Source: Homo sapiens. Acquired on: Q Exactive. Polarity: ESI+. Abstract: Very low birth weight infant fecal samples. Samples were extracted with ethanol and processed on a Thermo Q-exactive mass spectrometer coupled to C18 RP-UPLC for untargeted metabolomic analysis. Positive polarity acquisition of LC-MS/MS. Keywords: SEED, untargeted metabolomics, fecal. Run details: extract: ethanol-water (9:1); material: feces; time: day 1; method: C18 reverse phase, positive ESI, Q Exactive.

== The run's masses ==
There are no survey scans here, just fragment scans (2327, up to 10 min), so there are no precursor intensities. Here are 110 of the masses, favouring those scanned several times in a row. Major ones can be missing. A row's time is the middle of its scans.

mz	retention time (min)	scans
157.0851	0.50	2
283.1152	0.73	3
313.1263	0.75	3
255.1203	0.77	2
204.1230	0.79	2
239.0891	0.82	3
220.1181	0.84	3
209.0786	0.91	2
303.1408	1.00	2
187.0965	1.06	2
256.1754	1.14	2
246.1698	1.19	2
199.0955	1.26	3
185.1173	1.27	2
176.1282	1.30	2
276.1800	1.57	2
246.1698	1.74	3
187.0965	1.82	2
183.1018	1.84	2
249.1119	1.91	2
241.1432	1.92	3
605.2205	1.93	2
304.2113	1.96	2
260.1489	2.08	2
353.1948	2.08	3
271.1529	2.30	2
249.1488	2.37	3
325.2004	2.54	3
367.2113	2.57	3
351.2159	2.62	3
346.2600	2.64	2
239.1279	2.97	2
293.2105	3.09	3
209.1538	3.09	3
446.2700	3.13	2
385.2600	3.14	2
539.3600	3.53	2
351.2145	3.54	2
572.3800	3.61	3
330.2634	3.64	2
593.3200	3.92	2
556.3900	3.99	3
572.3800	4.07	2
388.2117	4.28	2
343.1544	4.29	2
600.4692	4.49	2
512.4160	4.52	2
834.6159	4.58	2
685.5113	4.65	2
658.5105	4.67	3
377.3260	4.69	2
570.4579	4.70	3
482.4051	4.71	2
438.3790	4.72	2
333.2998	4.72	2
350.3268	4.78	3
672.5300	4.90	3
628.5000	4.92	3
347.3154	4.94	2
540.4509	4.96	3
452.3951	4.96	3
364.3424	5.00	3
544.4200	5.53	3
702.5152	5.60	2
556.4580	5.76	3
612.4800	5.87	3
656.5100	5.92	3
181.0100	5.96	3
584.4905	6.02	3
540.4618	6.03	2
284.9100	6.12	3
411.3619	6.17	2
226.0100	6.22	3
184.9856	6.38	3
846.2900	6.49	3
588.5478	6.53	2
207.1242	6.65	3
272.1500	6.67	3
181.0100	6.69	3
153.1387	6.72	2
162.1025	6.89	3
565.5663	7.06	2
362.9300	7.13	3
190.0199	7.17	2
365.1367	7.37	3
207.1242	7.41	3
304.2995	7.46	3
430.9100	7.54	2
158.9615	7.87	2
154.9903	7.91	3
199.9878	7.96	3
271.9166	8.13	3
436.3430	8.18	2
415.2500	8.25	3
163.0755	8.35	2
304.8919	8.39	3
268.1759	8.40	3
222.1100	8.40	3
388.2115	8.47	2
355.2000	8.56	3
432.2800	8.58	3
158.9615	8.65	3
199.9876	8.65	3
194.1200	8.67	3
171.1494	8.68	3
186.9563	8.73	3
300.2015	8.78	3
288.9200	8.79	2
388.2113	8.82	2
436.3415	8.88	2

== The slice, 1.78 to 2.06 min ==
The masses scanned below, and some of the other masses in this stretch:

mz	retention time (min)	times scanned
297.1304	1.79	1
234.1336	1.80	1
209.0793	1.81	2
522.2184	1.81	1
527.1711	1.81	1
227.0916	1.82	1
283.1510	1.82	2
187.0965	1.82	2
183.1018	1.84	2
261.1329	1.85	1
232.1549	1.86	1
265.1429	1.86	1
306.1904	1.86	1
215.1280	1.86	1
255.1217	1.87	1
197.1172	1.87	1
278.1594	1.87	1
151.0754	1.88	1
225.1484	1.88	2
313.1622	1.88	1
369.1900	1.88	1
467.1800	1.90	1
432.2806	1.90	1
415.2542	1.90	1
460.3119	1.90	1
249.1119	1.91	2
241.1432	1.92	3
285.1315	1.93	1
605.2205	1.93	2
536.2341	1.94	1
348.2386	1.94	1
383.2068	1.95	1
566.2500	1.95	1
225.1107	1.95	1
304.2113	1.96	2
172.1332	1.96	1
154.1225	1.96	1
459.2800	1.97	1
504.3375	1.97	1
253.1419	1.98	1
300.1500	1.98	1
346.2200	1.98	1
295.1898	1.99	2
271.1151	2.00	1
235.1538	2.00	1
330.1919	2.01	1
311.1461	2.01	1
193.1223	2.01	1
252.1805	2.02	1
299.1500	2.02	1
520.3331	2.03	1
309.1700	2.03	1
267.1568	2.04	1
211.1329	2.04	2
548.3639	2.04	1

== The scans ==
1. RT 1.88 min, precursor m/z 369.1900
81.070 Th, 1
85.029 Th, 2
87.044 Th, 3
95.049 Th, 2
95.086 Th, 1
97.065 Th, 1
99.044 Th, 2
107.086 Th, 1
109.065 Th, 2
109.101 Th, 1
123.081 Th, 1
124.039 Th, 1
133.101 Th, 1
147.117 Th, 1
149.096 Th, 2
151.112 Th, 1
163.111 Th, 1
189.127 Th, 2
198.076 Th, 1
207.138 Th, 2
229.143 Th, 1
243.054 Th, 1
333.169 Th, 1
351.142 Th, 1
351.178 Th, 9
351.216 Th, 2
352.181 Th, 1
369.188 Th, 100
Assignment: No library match. Tentative formulas, best first: C17H30NaO7+ 0.10; C13H30N4O6P+ 0.08. Losses from the precursor: 2 H2O to 333.169, C6H10O5 to 207.138, C6H12O6 to 189.127. Small ions: 147.117 C11H15+, 133.101 C10H13+, 123.081 C8H11O+, 109.101 C8H13+, 107.086 C8H11+, 97.065 C6H9O+, 95.086 C7H11+, 87.044 C4H7O2+, 85.029 C4H5O2+, 81.070 C6H9+.

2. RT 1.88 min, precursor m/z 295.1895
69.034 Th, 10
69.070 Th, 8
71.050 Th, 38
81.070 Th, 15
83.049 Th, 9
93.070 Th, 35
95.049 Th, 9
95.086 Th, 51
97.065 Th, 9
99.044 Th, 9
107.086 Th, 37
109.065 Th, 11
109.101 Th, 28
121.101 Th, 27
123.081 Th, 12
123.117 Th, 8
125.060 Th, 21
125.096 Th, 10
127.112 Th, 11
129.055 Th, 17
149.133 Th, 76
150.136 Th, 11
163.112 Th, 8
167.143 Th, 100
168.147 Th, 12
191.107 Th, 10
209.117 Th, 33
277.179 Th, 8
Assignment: Ion C17H27O4+, likely [M+H]+ of C17H26O4; structure open.
Peaks: m/z 69.034 C4H5O+; m/z 69.070 C5H9+; m/z 71.050 C4H7O+; m/z 81.070 C6H9+; m/z 83.049 C5H7O+; m/z 93.070 C7H9+; m/z 95.049 C6H7O+; m/z 95.086 C7H11+; m/z 97.065 C6H9O+; m/z 99.044 C5H7O2+; m/z 107.086 C8H11+; m/z 109.065 C7H9O+; m/z 109.101 C8H13+; m/z 123.081 C8H11O+; m/z 123.117 C9H15+; m/z 125.060 C7H9O2+; m/z 125.096 C8H13O+; m/z 127.112 C8H15O+; m/z 129.055 C6H9O3+; m/z 149.133 C11H17+; m/z 163.112 C11H15O+; m/z 167.143 C11H19O+; m/z 191.107 C12H15O2+; m/z 209.117 C12H17O3+ loss of C5H10O; m/z 277.179 C17H25O3+ loss of H2O

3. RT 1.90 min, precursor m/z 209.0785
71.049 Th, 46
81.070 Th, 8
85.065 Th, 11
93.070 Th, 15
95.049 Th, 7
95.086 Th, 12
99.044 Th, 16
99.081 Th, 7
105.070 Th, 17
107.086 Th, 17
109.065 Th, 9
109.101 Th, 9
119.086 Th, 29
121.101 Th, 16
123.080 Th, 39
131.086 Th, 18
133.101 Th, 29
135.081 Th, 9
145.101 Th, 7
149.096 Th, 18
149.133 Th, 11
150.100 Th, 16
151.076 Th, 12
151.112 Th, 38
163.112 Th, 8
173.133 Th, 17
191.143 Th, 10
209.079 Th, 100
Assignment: Ion C9H14NaO4+, likely [M+Na]+ of C9H14O4; structure open. This ion alone may not settle the call.
Peaks: m/z 71.049 C4H7O+; m/z 81.070 C6H9+; m/z 85.065 C5H9O+; m/z 93.070 C7H9+; m/z 95.049 C6H7O+; m/z 95.086 C7H11+; m/z 99.044 C5H7O2+; m/z 99.081 C6H11O+; m/z 105.070 C8H9+; m/z 107.086 C8H11+; m/z 109.065 C7H9O+; m/z 123.080 C8H11O+ loss of CH3NaO3; m/z 135.081 C9H11O+; m/z 151.076 C9H11O2+; m/z 209.079 C9H14NaO4+ (precursor)

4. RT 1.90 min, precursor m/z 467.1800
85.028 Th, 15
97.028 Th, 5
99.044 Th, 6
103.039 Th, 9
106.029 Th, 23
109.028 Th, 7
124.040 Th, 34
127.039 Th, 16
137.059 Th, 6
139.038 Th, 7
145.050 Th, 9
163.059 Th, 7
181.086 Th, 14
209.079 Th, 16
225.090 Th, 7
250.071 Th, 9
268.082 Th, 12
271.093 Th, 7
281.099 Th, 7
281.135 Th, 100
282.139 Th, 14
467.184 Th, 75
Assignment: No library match. No formula scored well. Small ions: 124.040 C6H6NO2+, 103.039 C4H7O3+, 85.028 C4H5O2+.

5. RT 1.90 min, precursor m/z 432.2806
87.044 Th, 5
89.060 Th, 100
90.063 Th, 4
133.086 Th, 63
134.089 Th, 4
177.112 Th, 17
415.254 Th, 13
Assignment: [M+NH4]+ of C18H38O10, probably Nonaethylene glycol, OCCOCCOCCOCCOCCOCCOCCOCCOCCO.
Peaks: m/z 87.044 C4H7O2+; m/z 89.060 C4H9O2+; m/z 133.086 C6H13O3+; m/z 177.112 C8H17O4+; m/z 415.254 C18H39O10+ loss of NH3
Possible structures for C18H38O10 [M+NH4]+ (probability): Nonaethylene glycol, OCCOCCOCCOCCOCCOCCOCCOCCOCCO (0.88); none of these (0.12)

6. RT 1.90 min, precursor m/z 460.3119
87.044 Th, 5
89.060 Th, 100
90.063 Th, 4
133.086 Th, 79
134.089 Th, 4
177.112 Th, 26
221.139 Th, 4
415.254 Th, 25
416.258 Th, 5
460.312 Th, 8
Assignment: [M+NH4]+ of C20H42O10; best candidate, uncertain: PEG-10EO, CCOCCOCCOCCOCCOCCOCCOCCOCCOCCO.
Peaks: m/z 87.044 C4H7O2+; m/z 89.060 C4H9O2+; m/z 133.086 C6H13O3+; m/z 177.112 C8H17O4+; m/z 221.139 C10H21O5+; m/z 415.254 C18H39O10+ loss of C2H7N; m/z 460.312 C20H46NO10+ (precursor)
Possible structures for C20H42O10 [M+NH4]+ (probability): PEG-10EO, CCOCCOCCOCCOCCOCCOCCOCCOCCOCCO (0.55); none of these (0.45)

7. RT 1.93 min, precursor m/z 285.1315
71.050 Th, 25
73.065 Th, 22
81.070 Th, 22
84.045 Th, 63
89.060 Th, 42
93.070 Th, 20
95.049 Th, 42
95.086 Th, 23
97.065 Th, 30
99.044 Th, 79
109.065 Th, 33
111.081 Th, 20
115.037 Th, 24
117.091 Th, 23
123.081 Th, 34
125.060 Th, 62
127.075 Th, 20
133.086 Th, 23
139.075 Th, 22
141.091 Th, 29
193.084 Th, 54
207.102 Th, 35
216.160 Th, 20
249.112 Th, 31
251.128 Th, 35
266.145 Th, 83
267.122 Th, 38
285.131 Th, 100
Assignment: Ion formula C12H22NaO6+; adduct and structure open. This ion alone may not settle the call.
Peaks: m/z 71.050 C4H7O+; m/z 73.065 C4H9O+; m/z 81.070 C6H9+; m/z 89.060 C4H9O2+; m/z 93.070 C7H9+; m/z 95.049 C6H7O+; m/z 95.086 C7H11+; m/z 97.065 C6H9O+; m/z 99.044 C5H7O2+; m/z 109.065 C7H9O+; m/z 111.081 C7H11O+; m/z 115.037 C3H8NaO3+; m/z 117.091 C6H13O2+; m/z 123.081 C8H11O+; m/z 125.060 C7H9O2+; m/z 127.075 C7H11O2+; m/z 133.086 C6H13O3+; m/z 139.075 C8H11O2+; m/z 141.091 C8H13O2+; m/z 193.084 C9H14NaO3+ loss of C3H8O3; m/z 207.102 C12H15O3+; m/z 285.131 C12H22NaO6+ (precursor)

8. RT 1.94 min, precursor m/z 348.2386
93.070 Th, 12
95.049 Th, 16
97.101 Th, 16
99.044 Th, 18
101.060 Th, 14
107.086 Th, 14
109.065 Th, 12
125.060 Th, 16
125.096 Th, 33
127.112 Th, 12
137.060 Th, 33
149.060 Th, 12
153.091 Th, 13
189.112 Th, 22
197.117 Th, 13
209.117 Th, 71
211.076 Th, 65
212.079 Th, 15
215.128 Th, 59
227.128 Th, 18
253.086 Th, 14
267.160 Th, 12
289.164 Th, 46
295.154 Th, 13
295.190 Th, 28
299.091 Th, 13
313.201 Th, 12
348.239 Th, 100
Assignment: Tentative composition C17H34NO6+. This ion alone may not settle the call.
Peaks: m/z 93.070 C7H9+; m/z 95.049 C6H7O+; m/z 97.101 C7H13+; m/z 99.044 C5H7O2+; m/z 101.060 C5H9O2+; m/z 107.086 C8H11+; m/z 109.065 C7H9O+; m/z 125.060 C7H9O2+; m/z 125.096 C8H13O+; m/z 127.112 C8H15O+; m/z 137.060 C8H9O2+; m/z 149.060 C9H9O2+; m/z 153.091 C9H13O2+; m/z 189.112 C9H17O4+; m/z 215.128 C11H19O4+; m/z 267.160 C15H23O4+; m/z 289.164 C14H25O6+ loss of C3H9N; m/z 295.190 C17H27O4+ loss of 2 H2O + NH3; m/z 313.201 C17H29O5+ loss of H2O + NH3; m/z 348.239 C17H34NO6+ (precursor)

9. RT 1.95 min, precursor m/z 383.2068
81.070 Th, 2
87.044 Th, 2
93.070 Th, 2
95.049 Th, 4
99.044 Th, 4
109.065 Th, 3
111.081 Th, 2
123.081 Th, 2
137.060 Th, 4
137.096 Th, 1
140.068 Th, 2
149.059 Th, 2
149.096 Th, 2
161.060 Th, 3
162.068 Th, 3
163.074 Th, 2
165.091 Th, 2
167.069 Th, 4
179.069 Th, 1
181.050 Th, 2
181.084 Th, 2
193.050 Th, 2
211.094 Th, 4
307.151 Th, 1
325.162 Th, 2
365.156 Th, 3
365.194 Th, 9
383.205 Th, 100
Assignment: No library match. No formula scored well. Small ions: 123.081 C8H11O+, 109.065 C7H9O+, 93.070 C7H9+, 87.044 C4H7O2+, 81.070 C6H9+.

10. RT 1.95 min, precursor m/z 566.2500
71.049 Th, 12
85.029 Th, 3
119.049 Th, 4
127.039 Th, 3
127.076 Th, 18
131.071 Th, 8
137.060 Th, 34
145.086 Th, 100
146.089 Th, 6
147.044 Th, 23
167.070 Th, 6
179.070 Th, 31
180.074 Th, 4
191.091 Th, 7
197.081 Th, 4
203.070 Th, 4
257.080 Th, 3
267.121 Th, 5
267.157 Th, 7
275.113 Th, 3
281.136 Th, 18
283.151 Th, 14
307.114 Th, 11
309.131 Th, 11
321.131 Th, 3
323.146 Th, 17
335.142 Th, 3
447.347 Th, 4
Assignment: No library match. No formula scored well. Small ions: 131.071 C6H11O3+, 127.076 C7H11O2+, 71.049 C4H7O+.

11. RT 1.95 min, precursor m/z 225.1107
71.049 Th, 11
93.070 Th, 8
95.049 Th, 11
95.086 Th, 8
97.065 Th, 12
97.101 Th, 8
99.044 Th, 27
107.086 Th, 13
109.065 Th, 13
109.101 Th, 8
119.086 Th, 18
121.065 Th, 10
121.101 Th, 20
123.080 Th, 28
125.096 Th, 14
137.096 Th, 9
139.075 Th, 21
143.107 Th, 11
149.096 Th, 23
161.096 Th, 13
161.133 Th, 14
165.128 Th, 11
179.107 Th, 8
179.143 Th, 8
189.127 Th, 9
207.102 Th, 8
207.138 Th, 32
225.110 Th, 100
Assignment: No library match. No formula scored well. Small ions: 119.086 C9H11+, 109.101 C8H13+, 107.086 C8H11+, 97.101 C7H13+, 95.086 C7H11+, 93.070 C7H9+, 71.049 C4H7O+.

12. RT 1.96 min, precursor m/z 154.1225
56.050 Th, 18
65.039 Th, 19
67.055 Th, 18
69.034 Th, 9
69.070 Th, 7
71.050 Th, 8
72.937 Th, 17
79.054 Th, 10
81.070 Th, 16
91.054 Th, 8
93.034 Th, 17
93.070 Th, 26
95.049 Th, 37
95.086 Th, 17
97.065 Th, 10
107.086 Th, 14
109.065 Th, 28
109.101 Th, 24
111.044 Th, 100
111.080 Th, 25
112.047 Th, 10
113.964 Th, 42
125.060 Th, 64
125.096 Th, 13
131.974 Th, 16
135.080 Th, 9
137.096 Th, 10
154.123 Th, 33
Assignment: Ion formula C9H16NO+; adduct and structure open.
Peaks: m/z 56.050 C3H6N+ loss of C6H10O; m/z 65.039 C5H5+ loss of C4H11NO; m/z 67.055 C5H7+ loss of C4H9NO; m/z 69.034 C4H5O+ loss of C5H11N; m/z 69.070 C5H9+ loss of C4H7NO; m/z 71.050 C4H7O+ loss of C5H9N; m/z 79.054 C6H7+ loss of C3H9NO; m/z 81.070 C6H9+ loss of C3H7NO; m/z 91.054 C7H7+; m/z 93.070 C7H9+ loss of C2H7NO; m/z 95.049 C6H7O+ loss of C3H9N; m/z 95.086 C7H11+ loss of C2H5NO; m/z 97.065 C6H9O+ loss of C3H7N; m/z 107.086 C8H11+ loss of CH5NO; m/z 109.065 C7H9O+ loss of C2H7N; m/z 109.101 C8H13+ loss of CH3NO; m/z 111.080 C7H11O+ loss of C2H5N; m/z 125.096 C8H13O+ loss of CH3N; m/z 137.096 C9H13O+ loss of NH3; m/z 154.123 C9H16NO+ (precursor)
Possible structures for C9H17NO2 [M+H-H2O]+ (probability): gabapentin, NCC1(CC(=O)O)CCCCC1 (0.22); none of these (0.78)

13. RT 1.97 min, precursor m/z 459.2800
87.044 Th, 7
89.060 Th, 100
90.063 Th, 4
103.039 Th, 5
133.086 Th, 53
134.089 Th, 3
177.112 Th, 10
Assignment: [M+H]+ of C20H42O11, probably decaethylene glycol, OCCOCCOCCOCCOCCOCCOCCOCCOCCOCCO. Likely class: Organooxygen compounds.
Peaks: m/z 87.044 C4H7O2+; m/z 89.060 C4H9O2+; m/z 103.039 C4H7O3+; m/z 133.086 C6H13O3+; m/z 177.112 C8H17O4+
Possible structures for C20H42O11 [M+H]+ (probability): decaethylene glycol, OCCOCCOCCOCCOCCOCCOCCOCCOCCOCCO (0.78); none of these (0.22)

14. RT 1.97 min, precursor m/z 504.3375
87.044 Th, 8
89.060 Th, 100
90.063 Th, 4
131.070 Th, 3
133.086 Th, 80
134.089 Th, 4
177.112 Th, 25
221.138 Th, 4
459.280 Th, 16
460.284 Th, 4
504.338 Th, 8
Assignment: [M+NH4]+ of C22H46O11; best candidate, uncertain: CCOCCOCCOCCOCCOCCOCCOCCOCCOCCOCCO.
Peaks: m/z 87.044 C4H7O2+; m/z 89.060 C4H9O2+; m/z 133.086 C6H13O3+; m/z 177.112 C8H17O4+; m/z 221.138 C10H21O5+; m/z 459.280 C20H43O11+ loss of C2H7N; m/z 504.338 C22H50NO11+ (precursor)
Possible structures for C22H46O11 [M+NH4]+ (probability): CCOCCOCCOCCOCCOCCOCCOCCOCCOCCOCCO (0.64); OCCOCCOCCOCCOCCCCOCCOCCOCCOCCOCCO (0.03); none of these (0.33)

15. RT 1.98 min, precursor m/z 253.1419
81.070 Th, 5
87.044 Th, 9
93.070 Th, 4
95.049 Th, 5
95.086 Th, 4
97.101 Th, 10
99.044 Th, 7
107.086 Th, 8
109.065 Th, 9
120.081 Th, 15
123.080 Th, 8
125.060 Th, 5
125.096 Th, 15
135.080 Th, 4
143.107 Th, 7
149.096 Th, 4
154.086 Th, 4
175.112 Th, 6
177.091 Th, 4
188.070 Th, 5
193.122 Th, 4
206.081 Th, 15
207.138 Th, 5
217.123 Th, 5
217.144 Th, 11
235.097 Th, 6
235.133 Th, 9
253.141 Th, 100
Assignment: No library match. No formula scored well. Small ions: 149.096 C10H13O+, 125.060 C7H9O2+, 120.081 C8H10N+, 107.086 C8H11+, 97.101 C7H13+, 95.086 C7H11+, 93.070 C7H9+, 87.044 C4H7O2+, 81.070 C6H9+. Possible markers: 120.081 (phenylalanine immonium).

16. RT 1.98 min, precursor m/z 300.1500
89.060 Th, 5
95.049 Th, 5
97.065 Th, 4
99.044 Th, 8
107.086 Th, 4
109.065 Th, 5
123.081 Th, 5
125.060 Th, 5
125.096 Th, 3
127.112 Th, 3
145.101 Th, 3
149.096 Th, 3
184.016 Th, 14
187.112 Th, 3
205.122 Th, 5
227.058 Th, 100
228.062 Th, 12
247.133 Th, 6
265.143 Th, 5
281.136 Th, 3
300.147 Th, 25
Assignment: [M+H]+ of C14H22ClN3O2, probably Metoclopramide, CCN(CC)CCNC(=O)c1cc(Cl)c(N)cc1OC.
Peaks: m/z 95.049 C6H7O+; m/z 97.065 C6H9O+; m/z 99.044 C5H7O2+; m/z 109.065 C7H9O+; m/z 123.081 C8H11O+; m/z 125.060 C7H9O2+; m/z 184.016 C8H7ClNO2+; m/z 205.122 C13H17O2+ loss of CH6ClN3; m/z 227.058 C10H12ClN2O2+ loss of C4H11N; m/z 300.147 C14H23ClN3O2+ (precursor)
Possible structures for C14H22ClN3O2 [M+H]+ (probability): Metoclopramide, CCN(CC)CCNC(=O)c1cc(Cl)c(N)cc1OC (0.80); none of these (0.20)

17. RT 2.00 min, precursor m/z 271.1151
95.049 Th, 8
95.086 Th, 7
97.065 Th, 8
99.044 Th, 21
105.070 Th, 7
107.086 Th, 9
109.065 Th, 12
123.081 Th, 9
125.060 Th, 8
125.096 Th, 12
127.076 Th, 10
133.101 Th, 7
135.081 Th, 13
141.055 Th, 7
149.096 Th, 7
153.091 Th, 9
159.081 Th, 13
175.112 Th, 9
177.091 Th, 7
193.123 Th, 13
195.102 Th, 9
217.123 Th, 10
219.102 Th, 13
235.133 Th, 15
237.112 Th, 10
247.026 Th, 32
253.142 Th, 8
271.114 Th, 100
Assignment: Ion formula C11H20NaO6+; adduct and structure open. This ion alone may not settle the call.
Peaks: m/z 95.049 C6H7O+; m/z 95.086 C7H11+; m/z 97.065 C6H9O+; m/z 99.044 C5H7O2+; m/z 105.070 C8H9+; m/z 107.086 C8H11+; m/z 109.065 C7H9O+; m/z 123.081 C8H11O+; m/z 125.060 C7H9O2+; m/z 125.096 C8H13O+; m/z 127.076 C7H11O2+; m/z 133.101 C10H13+; m/z 135.081 C9H11O+; m/z 141.055 C7H9O3+; m/z 149.096 C10H13O+; m/z 153.091 C9H13O2+; m/z 177.091 C11H13O2+; m/z 195.102 C11H15O3+; m/z 271.114 C11H20NaO6+ (precursor)

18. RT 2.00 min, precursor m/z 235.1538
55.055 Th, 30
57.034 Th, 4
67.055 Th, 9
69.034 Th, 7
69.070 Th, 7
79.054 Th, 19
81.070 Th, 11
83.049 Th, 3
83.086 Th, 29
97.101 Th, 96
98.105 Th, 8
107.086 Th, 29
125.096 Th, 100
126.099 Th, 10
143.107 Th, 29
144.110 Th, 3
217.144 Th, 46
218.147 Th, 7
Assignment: A weak lead: MG 8:0;O, C11H22O5, [M+H]+.
Peaks: m/z 55.055 C4H7+; m/z 67.055 C5H7+; m/z 69.034 C4H5O+; m/z 69.070 C5H9+; m/z 79.054 C6H7+; m/z 81.070 C6H9+; m/z 83.086 C6H11+; m/z 97.101 C7H13+; m/z 107.086 C8H11+; m/z 125.096 C8H13O+; m/z 143.107 C8H15O2+ loss of C3H8O3; m/z 217.144 C11H21O4+ loss of H2O

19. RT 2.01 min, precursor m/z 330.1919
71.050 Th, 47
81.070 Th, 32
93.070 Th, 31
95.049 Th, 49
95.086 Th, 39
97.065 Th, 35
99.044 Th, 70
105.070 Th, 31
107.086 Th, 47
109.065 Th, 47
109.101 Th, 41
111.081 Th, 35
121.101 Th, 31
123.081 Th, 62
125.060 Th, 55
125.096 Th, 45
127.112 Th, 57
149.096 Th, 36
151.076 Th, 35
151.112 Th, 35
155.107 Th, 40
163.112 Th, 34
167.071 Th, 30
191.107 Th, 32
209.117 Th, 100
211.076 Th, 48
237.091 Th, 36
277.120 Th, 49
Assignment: Ion C16H28NO6+, likely [M+NH4]+ of C16H24O6; structure open. This scan alone may not settle the call.
Peaks: m/z 71.050 C4H7O+; m/z 81.070 C6H9+; m/z 93.070 C7H9+; m/z 95.049 C6H7O+; m/z 95.086 C7H11+; m/z 97.065 C6H9O+; m/z 99.044 C5H7O2+; m/z 105.070 C8H9+; m/z 107.086 C8H11+; m/z 109.065 C7H9O+; m/z 109.101 C8H13+; m/z 111.081 C7H11O+; m/z 123.081 C8H11O+; m/z 125.060 C7H9O2+; m/z 125.096 C8H13O+; m/z 127.112 C8H15O+; m/z 149.096 C10H13O+; m/z 151.076 C9H11O2+; m/z 151.112 C10H15O+; m/z 155.107 C9H15O2+; m/z 163.112 C11H15O+; m/z 167.071 C9H11O3+; m/z 209.117 C12H17O3+

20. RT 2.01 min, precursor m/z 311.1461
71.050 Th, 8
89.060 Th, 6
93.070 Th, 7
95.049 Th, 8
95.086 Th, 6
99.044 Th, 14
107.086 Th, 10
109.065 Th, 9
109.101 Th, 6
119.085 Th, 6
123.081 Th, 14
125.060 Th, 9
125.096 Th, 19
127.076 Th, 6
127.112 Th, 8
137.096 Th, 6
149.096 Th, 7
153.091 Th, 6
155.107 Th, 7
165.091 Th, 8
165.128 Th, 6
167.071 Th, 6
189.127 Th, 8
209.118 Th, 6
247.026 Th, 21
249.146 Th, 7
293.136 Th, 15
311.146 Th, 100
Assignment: Ion C14H24NaO6+, likely [M+Na]+ of C14H24O6; structure open. This scan alone may not settle the call.
Peaks: m/z 71.050 C4H7O+; m/z 89.060 C4H9O2+; m/z 93.070 C7H9+; m/z 95.049 C6H7O+; m/z 95.086 C7H11+; m/z 99.044 C5H7O2+; m/z 107.086 C8H11+; m/z 109.065 C7H9O+; m/z 109.101 C8H13+; m/z 119.085 C9H11+; m/z 123.081 C8H11O+; m/z 125.060 C7H9O2+; m/z 125.096 C8H13O+; m/z 127.076 C7H11O2+; m/z 127.112 C8H15O+; m/z 137.096 C9H13O+; m/z 149.096 C10H13O+; m/z 153.091 C9H13O2+; m/z 155.107 C9H15O2+; m/z 165.091 C10H13O2+; m/z 165.128 C11H17O+; m/z 167.071 C9H11O3+; m/z 189.127 C13H17O+; m/z 209.118 C12H17O3+; m/z 249.146 C13H22NaO3+ loss of CH2O3; m/z 293.136 C14H22NaO5+ loss of H2O; m/z 311.146 C14H24NaO6+ (precursor)
Possible structures for C14H24O6 [M+Na]+ (probability): 3,10-dihydroxy-4,9-dimethyldodec-6-enedioic acid, CC(CC=CCC(C)C(O)CC(=O)O)C(O)CC(=O)O (0.22); none of these (0.78)

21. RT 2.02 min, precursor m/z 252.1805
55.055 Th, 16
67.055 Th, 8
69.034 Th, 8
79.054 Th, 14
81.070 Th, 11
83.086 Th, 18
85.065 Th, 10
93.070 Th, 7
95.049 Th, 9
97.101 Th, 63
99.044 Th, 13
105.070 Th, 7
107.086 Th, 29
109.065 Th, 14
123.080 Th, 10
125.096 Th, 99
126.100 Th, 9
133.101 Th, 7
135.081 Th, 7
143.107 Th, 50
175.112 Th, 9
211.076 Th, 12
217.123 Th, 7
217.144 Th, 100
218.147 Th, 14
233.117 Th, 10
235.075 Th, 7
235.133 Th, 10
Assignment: Elutes with scan 18, and together they fit one molecule, C11H22O5, as [M+H]+ there and [M+NH4]+ here. That would make the ion C11H26NO5+.
Peaks: m/z 55.055 C4H7+; m/z 67.055 C5H7+; m/z 69.034 C4H5O+; m/z 79.054 C6H7+; m/z 81.070 C6H9+; m/z 83.086 C6H11+; m/z 85.065 C5H9O+; m/z 93.070 C7H9+; m/z 95.049 C6H7O+; m/z 97.101 C7H13+; m/z 99.044 C5H7O2+; m/z 105.070 C8H9+; m/z 107.086 C8H11+; m/z 109.065 C7H9O+; m/z 123.080 C8H11O+; m/z 125.096 C8H13O+; m/z 133.101 C10H13+; m/z 135.081 C9H11O+; m/z 143.107 C8H15O2+; m/z 217.144 C11H21O4+ loss of H2O + NH3

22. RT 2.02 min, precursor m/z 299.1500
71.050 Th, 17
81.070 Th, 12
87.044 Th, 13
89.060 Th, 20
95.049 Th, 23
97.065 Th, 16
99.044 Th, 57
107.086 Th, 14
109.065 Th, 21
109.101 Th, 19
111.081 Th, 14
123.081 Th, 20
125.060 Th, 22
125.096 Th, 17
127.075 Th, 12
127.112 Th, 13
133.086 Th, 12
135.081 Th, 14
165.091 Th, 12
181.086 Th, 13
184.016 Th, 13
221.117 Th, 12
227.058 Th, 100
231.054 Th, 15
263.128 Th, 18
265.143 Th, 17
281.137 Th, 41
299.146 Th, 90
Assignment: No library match. No formula scored well. Small ions: 135.081 C9H11O+, 127.075 C7H11O2+, 109.101 C8H13+, 107.086 C8H11+, 89.060 C4H9O2+, 87.044 C4H7O2+, 81.070 C6H9+, 71.050 C4H7O+. Possible markers: 89.060 (polyethylene glycol unit).

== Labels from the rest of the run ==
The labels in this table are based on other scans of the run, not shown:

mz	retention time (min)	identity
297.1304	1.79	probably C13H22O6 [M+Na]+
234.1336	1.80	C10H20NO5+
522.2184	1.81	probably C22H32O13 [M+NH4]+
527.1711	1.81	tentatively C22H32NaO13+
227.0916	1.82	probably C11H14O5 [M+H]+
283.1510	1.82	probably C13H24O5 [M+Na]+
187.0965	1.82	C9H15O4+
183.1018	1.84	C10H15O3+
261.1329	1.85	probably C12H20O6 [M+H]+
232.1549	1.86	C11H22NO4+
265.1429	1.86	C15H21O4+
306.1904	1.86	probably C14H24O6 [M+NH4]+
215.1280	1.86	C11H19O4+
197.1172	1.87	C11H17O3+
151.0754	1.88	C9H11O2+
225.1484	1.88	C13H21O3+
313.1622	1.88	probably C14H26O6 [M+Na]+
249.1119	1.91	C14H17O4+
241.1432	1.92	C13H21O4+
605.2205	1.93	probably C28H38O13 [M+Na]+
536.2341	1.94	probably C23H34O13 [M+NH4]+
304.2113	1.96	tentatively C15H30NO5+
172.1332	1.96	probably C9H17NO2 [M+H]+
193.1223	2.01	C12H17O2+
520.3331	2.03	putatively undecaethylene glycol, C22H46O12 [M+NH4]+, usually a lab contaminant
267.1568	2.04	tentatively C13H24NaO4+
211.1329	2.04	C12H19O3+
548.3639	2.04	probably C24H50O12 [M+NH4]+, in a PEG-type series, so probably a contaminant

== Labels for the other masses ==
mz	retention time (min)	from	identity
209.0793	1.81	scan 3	probably C9H14O4 [M+Na]+
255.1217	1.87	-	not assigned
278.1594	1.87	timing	probably [M+NH4]+ of the molecule that gives 261.1329 (C12H20O6)
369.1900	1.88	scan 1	not assigned
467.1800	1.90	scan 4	not assigned
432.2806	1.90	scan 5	likely Nonaethylene glycol, C18H38O10 [M+NH4]+, usually a lab contaminant
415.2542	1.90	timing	probably [M+H]+ of the molecule that gives 432.2806 (likely Nonaethylene glycol), usually a lab contaminant
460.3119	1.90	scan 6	tentatively PEG-10EO, C20H42O10 [M+NH4]+, usually a lab contaminant
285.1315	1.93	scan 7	probably C12H22NaO6+
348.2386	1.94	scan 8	tentatively C17H34NO6+
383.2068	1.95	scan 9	not assigned
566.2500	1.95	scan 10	not assigned
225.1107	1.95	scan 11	not assigned
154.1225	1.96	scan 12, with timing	probably [M+H-H2O]+ of the molecule that gives 172.1332 (C9H17NO2)
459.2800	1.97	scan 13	likely decaethylene glycol, C20H42O11 [M+H]+, usually a lab contaminant
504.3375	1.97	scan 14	tentatively CCOCCOCCOCCOCCOCCOCCOCCOCCOCCOCCO, C22H46O11 [M+NH4]+, usually a lab contaminant
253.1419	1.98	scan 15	not assigned
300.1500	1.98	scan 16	likely Metoclopramide, C14H22ClN3O2 [M+H]+
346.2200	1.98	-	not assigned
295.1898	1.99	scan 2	probably C17H26O4 [M+H]+
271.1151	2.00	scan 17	probably C11H20NaO6+
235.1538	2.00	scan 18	tentatively MG 8:0;O, C11H22O5 [M+H]+
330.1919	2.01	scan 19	probably C16H24O6 [M+NH4]+
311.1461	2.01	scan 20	probably C14H24O6 [M+Na]+
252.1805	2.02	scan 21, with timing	probably [M+NH4]+ of the molecule that gives 235.1538 (tentatively MG 8:0;O)
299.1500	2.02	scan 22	not assigned
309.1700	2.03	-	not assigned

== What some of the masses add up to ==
- At 1.85 min, 2 masses probably come from one molecule, C12H20O6: 261.1329 [M+H]+ and 278.1594 [M+NH4]+.
- At 1.90 min, 2 masses probably come from one molecule, likely Nonaethylene glycol (C18H38O10), usually a lab contaminant: 432.2806 [M+NH4]+ and 415.2542 [M+H]+.
- At 1.96 min, 2 masses probably come from one molecule, C9H17NO2: 172.1332 [M+H]+ and 154.1225 [M+H-H2O]+.
- At 2.00 min, 2 masses probably come from one molecule, tentatively MG 8:0;O (C11H22O5): 235.1538 [M+H]+ and 252.1805 [M+NH4]+.